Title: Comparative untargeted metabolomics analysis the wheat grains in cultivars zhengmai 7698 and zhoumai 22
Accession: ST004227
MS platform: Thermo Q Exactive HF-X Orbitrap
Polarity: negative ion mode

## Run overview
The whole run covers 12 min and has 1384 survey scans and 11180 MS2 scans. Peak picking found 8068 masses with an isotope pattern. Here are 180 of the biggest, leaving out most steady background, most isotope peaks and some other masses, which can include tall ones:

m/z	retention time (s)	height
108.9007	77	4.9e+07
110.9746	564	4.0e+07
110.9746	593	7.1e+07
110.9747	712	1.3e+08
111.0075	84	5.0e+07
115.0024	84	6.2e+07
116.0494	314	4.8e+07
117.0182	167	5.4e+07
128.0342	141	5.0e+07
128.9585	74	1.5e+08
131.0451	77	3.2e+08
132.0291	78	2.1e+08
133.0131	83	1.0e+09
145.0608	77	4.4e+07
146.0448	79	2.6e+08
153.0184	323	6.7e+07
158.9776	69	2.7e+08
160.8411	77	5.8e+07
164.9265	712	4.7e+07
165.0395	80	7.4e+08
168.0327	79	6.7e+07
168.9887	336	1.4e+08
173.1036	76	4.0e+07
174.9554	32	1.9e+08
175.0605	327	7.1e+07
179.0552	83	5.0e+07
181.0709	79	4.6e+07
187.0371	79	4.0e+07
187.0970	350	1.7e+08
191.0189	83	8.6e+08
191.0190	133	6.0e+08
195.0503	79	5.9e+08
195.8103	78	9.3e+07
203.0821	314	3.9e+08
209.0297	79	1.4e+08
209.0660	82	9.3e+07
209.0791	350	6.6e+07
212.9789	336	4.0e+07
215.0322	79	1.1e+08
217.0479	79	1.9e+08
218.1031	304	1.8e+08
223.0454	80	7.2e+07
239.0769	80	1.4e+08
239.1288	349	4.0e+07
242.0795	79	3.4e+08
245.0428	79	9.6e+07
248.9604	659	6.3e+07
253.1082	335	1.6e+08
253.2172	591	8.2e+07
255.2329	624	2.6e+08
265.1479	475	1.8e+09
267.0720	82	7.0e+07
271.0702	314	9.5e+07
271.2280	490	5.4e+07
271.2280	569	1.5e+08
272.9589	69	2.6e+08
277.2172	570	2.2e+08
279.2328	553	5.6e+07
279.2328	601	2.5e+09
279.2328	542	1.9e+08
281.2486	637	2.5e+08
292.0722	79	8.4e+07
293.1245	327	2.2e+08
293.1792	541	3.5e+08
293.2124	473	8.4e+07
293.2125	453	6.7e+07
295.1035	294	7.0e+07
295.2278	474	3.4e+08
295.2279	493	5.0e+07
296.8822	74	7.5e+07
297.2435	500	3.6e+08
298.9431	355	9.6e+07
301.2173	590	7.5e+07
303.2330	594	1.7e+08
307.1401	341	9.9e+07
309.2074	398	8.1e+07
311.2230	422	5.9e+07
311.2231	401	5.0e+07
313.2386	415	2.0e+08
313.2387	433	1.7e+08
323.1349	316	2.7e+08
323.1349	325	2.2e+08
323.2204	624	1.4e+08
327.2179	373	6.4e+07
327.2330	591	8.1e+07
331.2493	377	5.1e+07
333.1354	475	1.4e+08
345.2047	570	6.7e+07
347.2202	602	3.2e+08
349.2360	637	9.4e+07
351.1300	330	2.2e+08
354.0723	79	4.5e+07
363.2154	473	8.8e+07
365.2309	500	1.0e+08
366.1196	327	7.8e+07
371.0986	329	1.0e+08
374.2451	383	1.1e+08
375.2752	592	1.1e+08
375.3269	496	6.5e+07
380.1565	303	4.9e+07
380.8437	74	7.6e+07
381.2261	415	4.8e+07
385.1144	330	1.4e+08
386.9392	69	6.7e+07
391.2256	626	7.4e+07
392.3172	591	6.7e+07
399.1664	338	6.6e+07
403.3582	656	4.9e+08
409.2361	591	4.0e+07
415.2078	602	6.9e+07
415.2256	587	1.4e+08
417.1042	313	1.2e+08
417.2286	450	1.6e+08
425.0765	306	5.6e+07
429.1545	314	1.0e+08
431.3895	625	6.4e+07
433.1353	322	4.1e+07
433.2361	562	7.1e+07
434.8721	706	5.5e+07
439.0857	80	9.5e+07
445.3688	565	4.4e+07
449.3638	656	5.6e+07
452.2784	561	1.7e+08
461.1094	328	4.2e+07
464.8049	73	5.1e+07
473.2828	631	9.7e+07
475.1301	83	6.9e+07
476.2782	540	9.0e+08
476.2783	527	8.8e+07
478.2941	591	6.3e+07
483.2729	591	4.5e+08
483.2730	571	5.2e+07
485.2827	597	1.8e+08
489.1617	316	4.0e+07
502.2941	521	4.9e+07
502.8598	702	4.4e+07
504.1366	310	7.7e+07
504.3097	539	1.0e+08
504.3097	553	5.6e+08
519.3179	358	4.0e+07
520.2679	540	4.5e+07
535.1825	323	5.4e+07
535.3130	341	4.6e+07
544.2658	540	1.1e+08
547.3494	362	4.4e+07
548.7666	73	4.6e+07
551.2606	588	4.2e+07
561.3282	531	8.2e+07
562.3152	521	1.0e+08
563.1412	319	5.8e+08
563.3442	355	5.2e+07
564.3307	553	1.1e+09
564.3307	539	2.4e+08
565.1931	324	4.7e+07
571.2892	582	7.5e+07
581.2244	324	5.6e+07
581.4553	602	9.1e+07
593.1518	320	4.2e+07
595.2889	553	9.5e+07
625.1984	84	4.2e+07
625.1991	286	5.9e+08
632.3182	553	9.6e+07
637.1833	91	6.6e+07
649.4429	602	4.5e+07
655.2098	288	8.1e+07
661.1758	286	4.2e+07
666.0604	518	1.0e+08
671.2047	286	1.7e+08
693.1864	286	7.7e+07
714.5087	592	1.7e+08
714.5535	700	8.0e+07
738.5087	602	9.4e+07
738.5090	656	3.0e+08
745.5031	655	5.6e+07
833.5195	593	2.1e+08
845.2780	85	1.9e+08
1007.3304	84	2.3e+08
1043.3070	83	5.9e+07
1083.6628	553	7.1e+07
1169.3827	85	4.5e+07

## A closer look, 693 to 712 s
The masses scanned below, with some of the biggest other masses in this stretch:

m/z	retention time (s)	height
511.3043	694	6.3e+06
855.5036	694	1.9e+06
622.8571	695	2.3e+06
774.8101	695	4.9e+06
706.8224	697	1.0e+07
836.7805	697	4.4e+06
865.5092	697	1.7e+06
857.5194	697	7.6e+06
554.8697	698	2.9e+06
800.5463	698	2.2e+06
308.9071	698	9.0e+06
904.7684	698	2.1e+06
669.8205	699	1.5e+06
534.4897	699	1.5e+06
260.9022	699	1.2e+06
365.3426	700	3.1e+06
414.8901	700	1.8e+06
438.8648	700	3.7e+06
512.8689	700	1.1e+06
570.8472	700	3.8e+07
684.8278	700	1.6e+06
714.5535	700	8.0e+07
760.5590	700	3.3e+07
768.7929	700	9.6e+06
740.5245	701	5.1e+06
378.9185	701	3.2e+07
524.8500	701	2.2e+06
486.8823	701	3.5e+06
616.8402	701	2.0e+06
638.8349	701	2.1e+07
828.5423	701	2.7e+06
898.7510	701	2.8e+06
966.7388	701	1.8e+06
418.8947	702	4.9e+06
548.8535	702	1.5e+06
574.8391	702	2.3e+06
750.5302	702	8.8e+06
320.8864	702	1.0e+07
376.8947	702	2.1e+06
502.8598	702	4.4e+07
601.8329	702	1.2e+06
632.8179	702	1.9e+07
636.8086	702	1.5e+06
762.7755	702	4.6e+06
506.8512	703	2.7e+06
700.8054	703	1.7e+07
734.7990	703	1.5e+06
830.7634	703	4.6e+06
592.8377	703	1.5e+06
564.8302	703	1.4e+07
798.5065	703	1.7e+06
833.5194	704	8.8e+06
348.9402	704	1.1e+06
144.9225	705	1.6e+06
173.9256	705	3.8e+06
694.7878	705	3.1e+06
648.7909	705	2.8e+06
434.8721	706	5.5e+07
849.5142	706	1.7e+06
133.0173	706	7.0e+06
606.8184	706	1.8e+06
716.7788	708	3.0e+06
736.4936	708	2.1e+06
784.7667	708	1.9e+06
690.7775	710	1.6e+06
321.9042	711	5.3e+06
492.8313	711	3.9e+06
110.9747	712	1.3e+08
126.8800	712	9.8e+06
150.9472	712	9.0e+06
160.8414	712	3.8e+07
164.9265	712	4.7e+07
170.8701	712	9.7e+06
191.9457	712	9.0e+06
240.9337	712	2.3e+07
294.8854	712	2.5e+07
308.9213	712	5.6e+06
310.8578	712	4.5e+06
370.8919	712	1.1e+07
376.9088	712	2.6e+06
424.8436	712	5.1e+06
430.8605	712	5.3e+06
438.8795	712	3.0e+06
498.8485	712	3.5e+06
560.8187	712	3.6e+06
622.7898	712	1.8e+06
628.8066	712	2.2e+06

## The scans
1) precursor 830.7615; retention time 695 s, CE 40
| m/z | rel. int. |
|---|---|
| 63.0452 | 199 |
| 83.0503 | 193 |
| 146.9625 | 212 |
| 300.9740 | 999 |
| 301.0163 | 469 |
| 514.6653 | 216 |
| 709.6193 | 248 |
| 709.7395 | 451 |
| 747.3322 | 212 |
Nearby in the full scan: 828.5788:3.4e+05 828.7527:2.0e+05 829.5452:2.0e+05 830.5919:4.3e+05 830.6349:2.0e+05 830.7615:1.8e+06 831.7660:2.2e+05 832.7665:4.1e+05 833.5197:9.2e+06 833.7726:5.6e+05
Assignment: No confident match or formula.

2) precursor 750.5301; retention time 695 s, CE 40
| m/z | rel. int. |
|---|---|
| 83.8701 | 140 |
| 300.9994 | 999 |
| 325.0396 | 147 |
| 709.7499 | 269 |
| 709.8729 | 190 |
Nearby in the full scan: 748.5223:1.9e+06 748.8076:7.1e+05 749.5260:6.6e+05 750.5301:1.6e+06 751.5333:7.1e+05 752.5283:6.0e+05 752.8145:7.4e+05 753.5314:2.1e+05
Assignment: Likely formula C37H74NO8P ([M+CH3COO]-, ion C39H77NO10P-).

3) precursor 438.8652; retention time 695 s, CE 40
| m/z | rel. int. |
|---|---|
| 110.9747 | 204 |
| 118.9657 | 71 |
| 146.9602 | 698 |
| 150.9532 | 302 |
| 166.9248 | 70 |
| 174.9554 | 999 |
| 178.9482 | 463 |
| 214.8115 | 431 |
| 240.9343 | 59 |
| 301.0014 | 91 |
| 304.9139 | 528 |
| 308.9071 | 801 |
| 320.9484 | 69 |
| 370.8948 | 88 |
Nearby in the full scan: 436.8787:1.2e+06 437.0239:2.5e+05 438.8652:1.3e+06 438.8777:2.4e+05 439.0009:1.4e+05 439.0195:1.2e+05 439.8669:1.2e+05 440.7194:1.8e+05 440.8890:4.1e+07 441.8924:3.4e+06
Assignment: Reads as inorganic or metal-containing ion.

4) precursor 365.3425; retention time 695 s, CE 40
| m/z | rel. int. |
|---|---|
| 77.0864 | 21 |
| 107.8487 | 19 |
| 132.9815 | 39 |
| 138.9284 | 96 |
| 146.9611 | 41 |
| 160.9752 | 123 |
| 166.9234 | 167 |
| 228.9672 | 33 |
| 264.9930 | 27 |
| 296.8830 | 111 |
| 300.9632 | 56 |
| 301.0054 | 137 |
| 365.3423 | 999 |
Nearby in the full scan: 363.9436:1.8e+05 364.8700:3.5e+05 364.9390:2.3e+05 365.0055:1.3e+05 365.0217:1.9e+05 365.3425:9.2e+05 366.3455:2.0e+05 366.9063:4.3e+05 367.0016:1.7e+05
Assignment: Ion formula probably C24H45O2-.

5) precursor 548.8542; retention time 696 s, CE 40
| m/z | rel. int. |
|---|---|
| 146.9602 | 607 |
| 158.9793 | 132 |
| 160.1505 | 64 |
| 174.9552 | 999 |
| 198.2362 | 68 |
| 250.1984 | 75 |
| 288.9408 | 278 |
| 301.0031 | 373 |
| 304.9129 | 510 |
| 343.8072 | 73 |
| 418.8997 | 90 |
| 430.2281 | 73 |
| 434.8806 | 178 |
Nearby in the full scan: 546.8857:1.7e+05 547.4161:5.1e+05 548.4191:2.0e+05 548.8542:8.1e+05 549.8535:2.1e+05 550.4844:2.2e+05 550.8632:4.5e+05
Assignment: Reads as inorganic or metal-containing ion.

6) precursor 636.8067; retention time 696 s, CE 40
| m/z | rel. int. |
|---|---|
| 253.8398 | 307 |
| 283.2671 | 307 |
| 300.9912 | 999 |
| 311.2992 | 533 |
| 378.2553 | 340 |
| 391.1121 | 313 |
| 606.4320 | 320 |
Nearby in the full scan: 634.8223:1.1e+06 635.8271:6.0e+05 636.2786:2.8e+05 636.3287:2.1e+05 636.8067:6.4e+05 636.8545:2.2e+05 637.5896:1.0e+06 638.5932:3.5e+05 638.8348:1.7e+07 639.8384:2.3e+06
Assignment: Reads as inorganic or metal-containing ion. This scan alone may not settle the call. The spectrum may be mixed.

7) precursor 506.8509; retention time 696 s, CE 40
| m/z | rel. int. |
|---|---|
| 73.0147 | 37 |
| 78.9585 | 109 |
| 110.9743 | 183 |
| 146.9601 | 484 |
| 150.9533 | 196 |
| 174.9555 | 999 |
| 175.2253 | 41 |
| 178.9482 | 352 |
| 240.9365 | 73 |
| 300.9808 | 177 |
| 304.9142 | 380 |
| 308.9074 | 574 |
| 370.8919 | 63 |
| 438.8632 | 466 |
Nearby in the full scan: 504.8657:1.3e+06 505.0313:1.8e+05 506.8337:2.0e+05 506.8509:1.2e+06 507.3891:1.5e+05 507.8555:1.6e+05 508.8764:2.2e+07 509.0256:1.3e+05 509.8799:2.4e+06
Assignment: Reads as inorganic or metal-containing ion.

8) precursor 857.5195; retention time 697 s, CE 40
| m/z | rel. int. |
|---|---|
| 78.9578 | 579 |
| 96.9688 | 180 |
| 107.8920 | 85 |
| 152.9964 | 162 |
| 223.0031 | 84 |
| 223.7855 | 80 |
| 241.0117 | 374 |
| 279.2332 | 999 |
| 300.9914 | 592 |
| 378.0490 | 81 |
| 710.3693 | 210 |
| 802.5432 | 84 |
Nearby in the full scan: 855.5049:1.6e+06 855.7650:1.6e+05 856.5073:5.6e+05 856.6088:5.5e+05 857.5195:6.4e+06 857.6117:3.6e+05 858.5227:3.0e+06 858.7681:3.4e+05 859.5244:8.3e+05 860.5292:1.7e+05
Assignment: Ion formula probably C45H78O13P-. This scan alone may not settle the call.

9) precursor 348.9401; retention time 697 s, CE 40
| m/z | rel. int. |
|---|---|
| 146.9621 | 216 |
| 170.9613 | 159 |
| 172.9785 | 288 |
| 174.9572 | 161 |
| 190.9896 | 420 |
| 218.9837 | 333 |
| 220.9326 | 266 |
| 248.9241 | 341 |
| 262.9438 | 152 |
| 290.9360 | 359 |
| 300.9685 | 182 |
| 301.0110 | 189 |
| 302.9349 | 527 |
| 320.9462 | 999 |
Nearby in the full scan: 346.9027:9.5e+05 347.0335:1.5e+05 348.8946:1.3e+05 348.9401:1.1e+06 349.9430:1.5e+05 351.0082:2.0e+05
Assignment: Reads as inorganic or metal-containing ion.

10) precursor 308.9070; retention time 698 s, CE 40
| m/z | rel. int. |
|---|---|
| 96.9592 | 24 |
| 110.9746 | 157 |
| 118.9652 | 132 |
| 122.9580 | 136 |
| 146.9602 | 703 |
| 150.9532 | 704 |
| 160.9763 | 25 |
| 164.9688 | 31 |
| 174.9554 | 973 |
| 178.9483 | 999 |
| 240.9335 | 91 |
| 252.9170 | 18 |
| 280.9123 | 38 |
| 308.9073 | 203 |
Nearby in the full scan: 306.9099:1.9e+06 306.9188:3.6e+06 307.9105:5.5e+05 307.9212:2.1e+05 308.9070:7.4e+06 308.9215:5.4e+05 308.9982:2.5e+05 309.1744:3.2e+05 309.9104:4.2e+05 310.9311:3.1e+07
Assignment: Reads as inorganic or metal-containing ion.

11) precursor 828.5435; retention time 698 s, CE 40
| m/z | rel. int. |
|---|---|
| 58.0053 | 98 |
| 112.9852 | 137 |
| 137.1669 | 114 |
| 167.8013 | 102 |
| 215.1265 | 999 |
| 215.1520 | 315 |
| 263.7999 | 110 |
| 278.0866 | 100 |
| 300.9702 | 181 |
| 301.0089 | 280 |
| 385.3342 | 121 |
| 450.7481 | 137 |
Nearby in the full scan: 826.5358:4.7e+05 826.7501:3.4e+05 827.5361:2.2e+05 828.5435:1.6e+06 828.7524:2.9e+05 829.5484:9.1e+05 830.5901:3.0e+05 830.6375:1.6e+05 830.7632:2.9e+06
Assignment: Ion formula probably C42H77F3NO11-. This ion alone may not settle the call.
Annotated peaks: 215.1265 = C11H19O4-; 112.9852 = C2F3O2-

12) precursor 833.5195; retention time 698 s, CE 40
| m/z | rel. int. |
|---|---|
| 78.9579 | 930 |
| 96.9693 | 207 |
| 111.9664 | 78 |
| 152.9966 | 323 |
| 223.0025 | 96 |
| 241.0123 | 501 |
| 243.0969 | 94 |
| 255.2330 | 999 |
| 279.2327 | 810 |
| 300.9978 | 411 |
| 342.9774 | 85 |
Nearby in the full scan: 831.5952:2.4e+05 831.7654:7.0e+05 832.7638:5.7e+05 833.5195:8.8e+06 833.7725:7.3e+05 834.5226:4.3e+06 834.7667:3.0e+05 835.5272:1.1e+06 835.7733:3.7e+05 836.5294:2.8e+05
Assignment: Ion formula C43H78O13P-; adduct and structure open.

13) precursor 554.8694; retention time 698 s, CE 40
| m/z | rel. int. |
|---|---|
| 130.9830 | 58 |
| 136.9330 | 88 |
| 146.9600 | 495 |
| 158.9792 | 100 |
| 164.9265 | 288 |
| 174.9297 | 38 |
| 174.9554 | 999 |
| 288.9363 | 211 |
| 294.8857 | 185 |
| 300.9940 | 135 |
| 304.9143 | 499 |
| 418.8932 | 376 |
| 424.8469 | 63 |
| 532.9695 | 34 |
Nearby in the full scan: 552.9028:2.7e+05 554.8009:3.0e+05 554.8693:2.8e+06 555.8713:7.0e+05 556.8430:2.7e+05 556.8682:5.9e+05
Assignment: Reads as inorganic or metal-containing ion.

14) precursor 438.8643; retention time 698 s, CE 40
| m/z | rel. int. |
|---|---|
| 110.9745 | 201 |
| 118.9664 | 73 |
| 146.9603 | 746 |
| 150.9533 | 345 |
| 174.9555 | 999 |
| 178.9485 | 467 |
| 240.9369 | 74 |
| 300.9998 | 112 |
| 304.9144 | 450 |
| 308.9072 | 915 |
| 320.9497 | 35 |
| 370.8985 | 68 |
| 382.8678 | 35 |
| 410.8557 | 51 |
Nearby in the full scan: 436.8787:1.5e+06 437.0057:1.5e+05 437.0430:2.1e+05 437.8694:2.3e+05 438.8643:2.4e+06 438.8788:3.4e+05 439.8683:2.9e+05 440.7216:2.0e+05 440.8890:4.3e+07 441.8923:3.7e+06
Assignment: Reads as inorganic or metal-containing ion.

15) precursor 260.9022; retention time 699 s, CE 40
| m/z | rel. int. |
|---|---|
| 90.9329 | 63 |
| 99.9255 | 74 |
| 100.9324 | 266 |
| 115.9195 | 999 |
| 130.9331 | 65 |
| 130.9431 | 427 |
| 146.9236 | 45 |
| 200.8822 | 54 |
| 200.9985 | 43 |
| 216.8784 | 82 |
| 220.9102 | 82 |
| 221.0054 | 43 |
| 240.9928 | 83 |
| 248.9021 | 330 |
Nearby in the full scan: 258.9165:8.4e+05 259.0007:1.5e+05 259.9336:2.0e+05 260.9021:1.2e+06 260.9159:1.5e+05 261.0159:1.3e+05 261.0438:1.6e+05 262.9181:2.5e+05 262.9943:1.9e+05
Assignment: Reads as inorganic or metal-containing ion.

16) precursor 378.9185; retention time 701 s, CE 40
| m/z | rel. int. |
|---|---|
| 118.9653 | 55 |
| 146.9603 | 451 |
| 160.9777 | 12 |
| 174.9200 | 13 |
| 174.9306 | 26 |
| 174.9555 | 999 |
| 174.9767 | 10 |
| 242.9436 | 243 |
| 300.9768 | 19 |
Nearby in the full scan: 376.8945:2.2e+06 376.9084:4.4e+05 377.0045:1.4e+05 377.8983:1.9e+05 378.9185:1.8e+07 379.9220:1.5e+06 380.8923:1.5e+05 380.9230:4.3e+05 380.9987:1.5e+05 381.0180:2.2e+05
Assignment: Reads as inorganic or metal-containing ion.

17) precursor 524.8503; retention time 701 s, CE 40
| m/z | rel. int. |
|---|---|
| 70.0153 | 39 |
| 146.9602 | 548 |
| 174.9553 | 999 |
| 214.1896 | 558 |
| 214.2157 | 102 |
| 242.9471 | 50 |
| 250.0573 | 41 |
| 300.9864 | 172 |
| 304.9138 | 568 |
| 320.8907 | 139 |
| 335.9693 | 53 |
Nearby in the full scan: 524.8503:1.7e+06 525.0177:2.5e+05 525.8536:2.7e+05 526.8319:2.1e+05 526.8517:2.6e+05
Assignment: Reads as inorganic or metal-containing ion.

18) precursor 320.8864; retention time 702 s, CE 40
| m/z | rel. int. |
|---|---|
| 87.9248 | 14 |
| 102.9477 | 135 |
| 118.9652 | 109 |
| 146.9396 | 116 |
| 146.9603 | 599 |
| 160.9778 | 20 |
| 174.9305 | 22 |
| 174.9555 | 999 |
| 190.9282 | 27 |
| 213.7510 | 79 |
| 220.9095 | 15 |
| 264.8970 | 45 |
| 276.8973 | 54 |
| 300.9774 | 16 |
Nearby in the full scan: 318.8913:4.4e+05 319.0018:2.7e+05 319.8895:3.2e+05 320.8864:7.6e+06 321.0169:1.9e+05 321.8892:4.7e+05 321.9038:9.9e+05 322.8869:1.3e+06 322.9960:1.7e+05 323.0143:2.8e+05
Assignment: Reads as inorganic or metal-containing ion.

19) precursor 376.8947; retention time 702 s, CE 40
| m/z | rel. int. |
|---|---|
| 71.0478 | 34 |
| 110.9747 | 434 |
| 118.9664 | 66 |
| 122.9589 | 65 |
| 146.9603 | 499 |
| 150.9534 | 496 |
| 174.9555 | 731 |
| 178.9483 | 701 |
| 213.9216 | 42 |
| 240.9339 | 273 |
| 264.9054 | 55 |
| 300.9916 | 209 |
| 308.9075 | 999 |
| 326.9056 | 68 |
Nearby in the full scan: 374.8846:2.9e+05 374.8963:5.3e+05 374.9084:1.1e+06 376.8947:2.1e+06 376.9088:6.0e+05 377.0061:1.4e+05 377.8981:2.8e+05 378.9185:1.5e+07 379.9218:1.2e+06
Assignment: Reads as inorganic or metal-containing ion.

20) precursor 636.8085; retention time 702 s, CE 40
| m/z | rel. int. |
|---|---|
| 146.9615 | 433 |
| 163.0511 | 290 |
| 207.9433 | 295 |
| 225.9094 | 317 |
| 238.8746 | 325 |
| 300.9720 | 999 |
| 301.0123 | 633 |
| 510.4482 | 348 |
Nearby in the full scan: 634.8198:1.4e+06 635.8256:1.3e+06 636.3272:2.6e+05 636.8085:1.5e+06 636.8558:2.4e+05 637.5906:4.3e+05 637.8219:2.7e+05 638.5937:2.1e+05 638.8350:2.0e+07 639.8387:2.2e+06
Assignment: Reads as inorganic or metal-containing ion.

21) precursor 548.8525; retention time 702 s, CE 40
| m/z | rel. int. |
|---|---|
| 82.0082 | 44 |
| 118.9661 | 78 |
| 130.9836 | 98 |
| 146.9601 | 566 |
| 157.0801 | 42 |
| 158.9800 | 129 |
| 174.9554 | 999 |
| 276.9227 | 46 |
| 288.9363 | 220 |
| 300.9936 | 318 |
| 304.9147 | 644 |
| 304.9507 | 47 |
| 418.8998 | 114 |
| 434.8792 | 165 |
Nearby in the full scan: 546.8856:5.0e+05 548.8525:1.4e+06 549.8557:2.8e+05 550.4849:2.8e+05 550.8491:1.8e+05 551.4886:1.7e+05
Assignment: Reads as inorganic or metal-containing ion.

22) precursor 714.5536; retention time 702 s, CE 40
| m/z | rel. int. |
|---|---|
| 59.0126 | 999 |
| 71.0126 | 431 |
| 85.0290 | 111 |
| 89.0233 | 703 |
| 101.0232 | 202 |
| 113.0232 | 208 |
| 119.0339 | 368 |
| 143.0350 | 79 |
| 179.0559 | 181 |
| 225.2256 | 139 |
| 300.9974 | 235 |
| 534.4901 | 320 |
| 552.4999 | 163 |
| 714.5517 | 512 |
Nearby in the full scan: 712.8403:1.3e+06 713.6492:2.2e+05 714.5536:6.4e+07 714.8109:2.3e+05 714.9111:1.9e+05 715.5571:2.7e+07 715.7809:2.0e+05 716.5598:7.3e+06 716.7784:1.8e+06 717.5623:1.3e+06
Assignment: Likely formula C40H77NO9 ([M-H]-, ion C40H76NO9-).
Annotated peaks: 714.5517 = C40H76NO9- (precursor); 143.0350 = C6H7O4-; 119.0339 = C4H7O4-; 113.0232 = C5H5O3-; 101.0232 = C4H5O3-; 89.0233 = C3H5O3-; 85.0290 = C4H5O2-; 71.0126 = C3H3O2-; 59.0126 = C2H3O2-

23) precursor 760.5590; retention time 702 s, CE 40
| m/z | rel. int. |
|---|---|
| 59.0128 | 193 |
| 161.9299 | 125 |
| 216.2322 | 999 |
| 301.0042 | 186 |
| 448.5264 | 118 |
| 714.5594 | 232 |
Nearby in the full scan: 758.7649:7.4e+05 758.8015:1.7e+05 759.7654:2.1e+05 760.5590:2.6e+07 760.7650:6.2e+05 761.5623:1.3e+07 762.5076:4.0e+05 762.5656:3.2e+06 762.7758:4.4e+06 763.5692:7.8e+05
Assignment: Elutes with scan 22, and the two masses fit one molecule, C40H77NO9, as [M-H]- there and [M+HCOO]- here. That would make the ion C41H78NO11-.
Annotated peaks: 216.2322 = C13H30NO-; 59.0128 = C2H3O2-

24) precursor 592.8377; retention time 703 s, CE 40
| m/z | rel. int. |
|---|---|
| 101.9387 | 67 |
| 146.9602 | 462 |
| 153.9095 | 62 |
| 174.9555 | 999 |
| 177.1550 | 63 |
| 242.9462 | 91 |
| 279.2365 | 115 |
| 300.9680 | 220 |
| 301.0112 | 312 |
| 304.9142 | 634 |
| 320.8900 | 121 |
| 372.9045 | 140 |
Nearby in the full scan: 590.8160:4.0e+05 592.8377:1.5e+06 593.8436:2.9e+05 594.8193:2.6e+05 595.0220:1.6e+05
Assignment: Reads as inorganic or metal-containing ion.

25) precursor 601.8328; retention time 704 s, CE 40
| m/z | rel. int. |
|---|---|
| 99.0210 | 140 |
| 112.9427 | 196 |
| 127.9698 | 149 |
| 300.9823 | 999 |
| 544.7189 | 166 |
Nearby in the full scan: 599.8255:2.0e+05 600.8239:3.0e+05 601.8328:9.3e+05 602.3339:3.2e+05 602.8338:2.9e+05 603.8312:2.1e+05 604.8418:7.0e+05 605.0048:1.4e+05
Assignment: Reads as inorganic or metal-containing ion.

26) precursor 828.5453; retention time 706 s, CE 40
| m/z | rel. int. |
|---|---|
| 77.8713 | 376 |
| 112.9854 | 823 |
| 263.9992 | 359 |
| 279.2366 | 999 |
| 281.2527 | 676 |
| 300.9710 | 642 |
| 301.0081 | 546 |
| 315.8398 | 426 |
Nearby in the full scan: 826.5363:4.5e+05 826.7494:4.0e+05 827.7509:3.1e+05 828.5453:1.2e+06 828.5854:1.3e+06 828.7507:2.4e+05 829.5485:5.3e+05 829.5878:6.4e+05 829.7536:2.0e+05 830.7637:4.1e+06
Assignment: Ion formula C42H77F3NO11-; adduct and structure open. This ion alone may not settle the call. The spectrum may be mixed.

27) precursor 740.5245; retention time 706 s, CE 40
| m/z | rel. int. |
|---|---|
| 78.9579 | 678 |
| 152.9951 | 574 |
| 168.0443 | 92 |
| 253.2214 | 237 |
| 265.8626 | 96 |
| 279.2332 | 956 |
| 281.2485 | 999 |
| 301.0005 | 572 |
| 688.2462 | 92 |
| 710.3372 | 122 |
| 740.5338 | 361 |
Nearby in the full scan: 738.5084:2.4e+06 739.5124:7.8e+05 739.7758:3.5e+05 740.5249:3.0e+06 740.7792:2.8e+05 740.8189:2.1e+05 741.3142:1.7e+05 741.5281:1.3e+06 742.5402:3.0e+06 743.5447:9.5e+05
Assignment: Ion formula C41H75NO8P-; adduct and structure open. This scan alone may not settle the call.

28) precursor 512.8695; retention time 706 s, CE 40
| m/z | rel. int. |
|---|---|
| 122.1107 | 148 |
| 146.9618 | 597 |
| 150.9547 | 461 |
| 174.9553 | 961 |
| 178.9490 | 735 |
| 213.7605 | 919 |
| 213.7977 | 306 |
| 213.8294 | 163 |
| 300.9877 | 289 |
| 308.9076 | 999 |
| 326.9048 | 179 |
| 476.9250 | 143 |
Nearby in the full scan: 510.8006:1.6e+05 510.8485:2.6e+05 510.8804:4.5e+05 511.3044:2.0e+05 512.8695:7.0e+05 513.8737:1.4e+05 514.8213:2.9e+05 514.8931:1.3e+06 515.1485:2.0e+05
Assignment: Reads as inorganic or metal-containing ion.

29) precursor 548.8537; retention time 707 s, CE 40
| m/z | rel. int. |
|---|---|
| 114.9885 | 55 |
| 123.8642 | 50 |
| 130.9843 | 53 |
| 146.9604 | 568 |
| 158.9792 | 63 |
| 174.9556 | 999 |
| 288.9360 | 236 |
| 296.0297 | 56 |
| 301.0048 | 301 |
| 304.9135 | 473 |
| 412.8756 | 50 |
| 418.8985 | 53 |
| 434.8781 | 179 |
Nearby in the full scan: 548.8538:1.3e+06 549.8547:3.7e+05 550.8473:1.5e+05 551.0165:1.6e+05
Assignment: Reads as inorganic or metal-containing ion.

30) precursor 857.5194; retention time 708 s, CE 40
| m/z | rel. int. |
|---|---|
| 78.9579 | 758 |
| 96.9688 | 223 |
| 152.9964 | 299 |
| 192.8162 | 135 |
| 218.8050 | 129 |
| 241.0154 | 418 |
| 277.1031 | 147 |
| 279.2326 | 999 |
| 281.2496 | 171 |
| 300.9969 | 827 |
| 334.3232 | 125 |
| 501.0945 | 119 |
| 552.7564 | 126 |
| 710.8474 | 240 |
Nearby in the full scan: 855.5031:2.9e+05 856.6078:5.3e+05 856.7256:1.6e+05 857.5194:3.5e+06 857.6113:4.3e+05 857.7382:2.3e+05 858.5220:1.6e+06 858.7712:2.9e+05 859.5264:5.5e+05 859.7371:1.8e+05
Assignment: Ion formula probably C45H78O13P-. This scan alone may not settle the call.

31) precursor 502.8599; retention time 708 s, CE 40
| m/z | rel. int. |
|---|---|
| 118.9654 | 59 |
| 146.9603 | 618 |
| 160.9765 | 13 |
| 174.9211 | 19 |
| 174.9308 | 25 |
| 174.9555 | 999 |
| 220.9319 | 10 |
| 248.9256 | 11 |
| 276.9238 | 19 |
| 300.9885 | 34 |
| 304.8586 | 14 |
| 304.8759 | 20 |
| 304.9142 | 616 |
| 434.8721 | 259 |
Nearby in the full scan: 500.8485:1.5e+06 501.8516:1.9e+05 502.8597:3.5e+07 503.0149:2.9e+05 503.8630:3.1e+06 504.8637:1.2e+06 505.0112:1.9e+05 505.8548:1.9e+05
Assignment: Reads as inorganic or metal-containing ion.

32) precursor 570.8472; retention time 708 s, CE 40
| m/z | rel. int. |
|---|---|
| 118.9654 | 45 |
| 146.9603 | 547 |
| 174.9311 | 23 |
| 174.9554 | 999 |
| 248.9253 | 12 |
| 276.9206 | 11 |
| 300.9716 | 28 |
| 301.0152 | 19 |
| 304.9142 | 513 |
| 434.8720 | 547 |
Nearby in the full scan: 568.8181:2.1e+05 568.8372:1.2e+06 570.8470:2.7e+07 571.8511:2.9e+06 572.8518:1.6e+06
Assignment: Reads as inorganic or metal-containing ion.

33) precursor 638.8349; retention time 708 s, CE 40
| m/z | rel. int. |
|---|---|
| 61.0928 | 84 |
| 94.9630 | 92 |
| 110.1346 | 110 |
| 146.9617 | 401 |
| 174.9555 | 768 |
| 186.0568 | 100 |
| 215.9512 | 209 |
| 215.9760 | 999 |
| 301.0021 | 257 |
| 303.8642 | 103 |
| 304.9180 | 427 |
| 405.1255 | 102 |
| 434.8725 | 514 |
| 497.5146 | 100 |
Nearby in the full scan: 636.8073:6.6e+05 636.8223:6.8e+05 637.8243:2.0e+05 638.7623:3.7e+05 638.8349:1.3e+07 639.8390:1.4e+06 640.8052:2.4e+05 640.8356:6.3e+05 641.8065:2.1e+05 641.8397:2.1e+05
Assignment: Reads as inorganic or metal-containing ion.

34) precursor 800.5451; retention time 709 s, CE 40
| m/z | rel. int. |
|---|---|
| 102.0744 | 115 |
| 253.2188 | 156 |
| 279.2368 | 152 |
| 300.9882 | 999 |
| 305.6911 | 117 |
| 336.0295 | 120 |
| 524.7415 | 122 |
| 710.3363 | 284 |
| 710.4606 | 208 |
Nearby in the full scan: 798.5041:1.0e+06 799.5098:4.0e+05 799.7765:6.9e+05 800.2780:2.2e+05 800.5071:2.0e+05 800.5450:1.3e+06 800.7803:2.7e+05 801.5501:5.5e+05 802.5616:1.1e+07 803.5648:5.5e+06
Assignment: Ion formula probably C43H79NO10P-.

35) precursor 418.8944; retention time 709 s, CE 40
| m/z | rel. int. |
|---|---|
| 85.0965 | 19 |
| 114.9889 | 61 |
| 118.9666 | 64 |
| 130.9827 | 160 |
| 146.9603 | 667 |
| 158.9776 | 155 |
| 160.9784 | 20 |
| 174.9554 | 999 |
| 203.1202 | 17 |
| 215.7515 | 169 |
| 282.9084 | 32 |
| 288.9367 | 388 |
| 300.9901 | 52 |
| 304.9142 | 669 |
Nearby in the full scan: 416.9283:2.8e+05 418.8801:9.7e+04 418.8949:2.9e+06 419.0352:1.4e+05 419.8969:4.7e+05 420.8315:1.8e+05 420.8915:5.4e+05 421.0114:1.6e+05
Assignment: Reads as inorganic or metal-containing ion.

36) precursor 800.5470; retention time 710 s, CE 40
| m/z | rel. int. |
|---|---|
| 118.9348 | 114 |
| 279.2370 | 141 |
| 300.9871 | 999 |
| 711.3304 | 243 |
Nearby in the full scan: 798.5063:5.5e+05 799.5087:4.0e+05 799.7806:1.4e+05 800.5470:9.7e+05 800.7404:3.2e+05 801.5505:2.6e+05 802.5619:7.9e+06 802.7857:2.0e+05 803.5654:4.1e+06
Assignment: Ion formula probably C43H79NO10P-. This scan alone may not settle the call.

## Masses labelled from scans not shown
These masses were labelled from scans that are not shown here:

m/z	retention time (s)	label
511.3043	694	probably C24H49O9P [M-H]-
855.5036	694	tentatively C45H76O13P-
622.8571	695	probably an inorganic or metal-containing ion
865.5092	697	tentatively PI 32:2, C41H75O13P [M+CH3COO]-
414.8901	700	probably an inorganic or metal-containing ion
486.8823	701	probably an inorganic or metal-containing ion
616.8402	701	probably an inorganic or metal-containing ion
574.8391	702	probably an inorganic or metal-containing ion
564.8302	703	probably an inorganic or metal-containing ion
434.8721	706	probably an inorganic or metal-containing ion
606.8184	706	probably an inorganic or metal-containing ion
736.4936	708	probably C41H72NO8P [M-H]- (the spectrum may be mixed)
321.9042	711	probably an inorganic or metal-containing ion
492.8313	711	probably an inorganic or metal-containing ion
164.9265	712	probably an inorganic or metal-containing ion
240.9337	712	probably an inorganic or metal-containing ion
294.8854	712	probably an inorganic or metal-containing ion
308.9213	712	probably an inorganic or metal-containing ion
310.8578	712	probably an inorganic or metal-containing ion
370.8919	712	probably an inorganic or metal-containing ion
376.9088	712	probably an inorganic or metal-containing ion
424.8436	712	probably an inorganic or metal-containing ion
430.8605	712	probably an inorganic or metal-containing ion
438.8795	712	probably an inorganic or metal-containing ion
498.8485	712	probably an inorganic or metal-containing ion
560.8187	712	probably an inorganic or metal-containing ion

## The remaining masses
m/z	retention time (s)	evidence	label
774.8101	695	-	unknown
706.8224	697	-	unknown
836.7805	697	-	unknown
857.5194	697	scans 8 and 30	tentatively C45H78O13P-
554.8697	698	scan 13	probably an inorganic or metal-containing ion
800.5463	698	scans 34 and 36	tentatively C43H79NO10P-
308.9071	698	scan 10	probably an inorganic or metal-containing ion
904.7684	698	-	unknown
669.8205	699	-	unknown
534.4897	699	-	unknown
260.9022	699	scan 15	probably an inorganic or metal-containing ion
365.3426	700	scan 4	tentatively C24H45O2-
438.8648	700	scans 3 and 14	probably an inorganic or metal-containing ion
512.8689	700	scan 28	probably an inorganic or metal-containing ion
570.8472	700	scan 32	probably an inorganic or metal-containing ion
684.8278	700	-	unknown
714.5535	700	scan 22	probably C40H77NO9 [M-H]-
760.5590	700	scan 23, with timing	probably [M+HCOO]- of the molecule that gives 714.5535 (C40H77NO9)
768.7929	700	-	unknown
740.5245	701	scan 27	probably C41H75NO8P-
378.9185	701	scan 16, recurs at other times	probably an inorganic or metal-containing ion (perhaps background, or a peak's tail)
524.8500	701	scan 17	probably an inorganic or metal-containing ion
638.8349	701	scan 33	probably an inorganic or metal-containing ion
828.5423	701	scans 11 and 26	tentatively C42H77F3NO11-
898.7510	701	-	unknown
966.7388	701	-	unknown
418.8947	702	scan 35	probably an inorganic or metal-containing ion
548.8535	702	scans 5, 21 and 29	probably an inorganic or metal-containing ion
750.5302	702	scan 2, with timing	probably C37H74NO8P [M+CH3COO]-, though it may just be [M+Cl]- of the molecule that gives 714.5535 (C40H77NO9)
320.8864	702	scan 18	probably an inorganic or metal-containing ion
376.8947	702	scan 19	probably an inorganic or metal-containing ion
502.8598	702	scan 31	probably an inorganic or metal-containing ion
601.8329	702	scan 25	probably an inorganic or metal-containing ion
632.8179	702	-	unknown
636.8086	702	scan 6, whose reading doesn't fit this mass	unknown
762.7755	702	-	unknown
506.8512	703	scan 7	probably an inorganic or metal-containing ion
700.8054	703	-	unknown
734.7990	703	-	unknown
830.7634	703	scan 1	unknown
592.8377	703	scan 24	probably an inorganic or metal-containing ion
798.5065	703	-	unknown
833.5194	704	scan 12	probably C43H78O13P-
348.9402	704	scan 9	probably an inorganic or metal-containing ion
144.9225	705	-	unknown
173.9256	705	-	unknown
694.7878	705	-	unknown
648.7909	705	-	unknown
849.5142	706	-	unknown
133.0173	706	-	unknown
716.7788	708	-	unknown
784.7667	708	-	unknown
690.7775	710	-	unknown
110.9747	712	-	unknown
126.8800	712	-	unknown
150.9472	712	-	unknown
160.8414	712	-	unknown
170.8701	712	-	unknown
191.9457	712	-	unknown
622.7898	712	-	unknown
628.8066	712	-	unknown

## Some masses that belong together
- At 700 s, 2 masses probably come from one molecule, C40H77NO9: 714.5535 [M-H]- and 760.5590 [M+HCOO]-.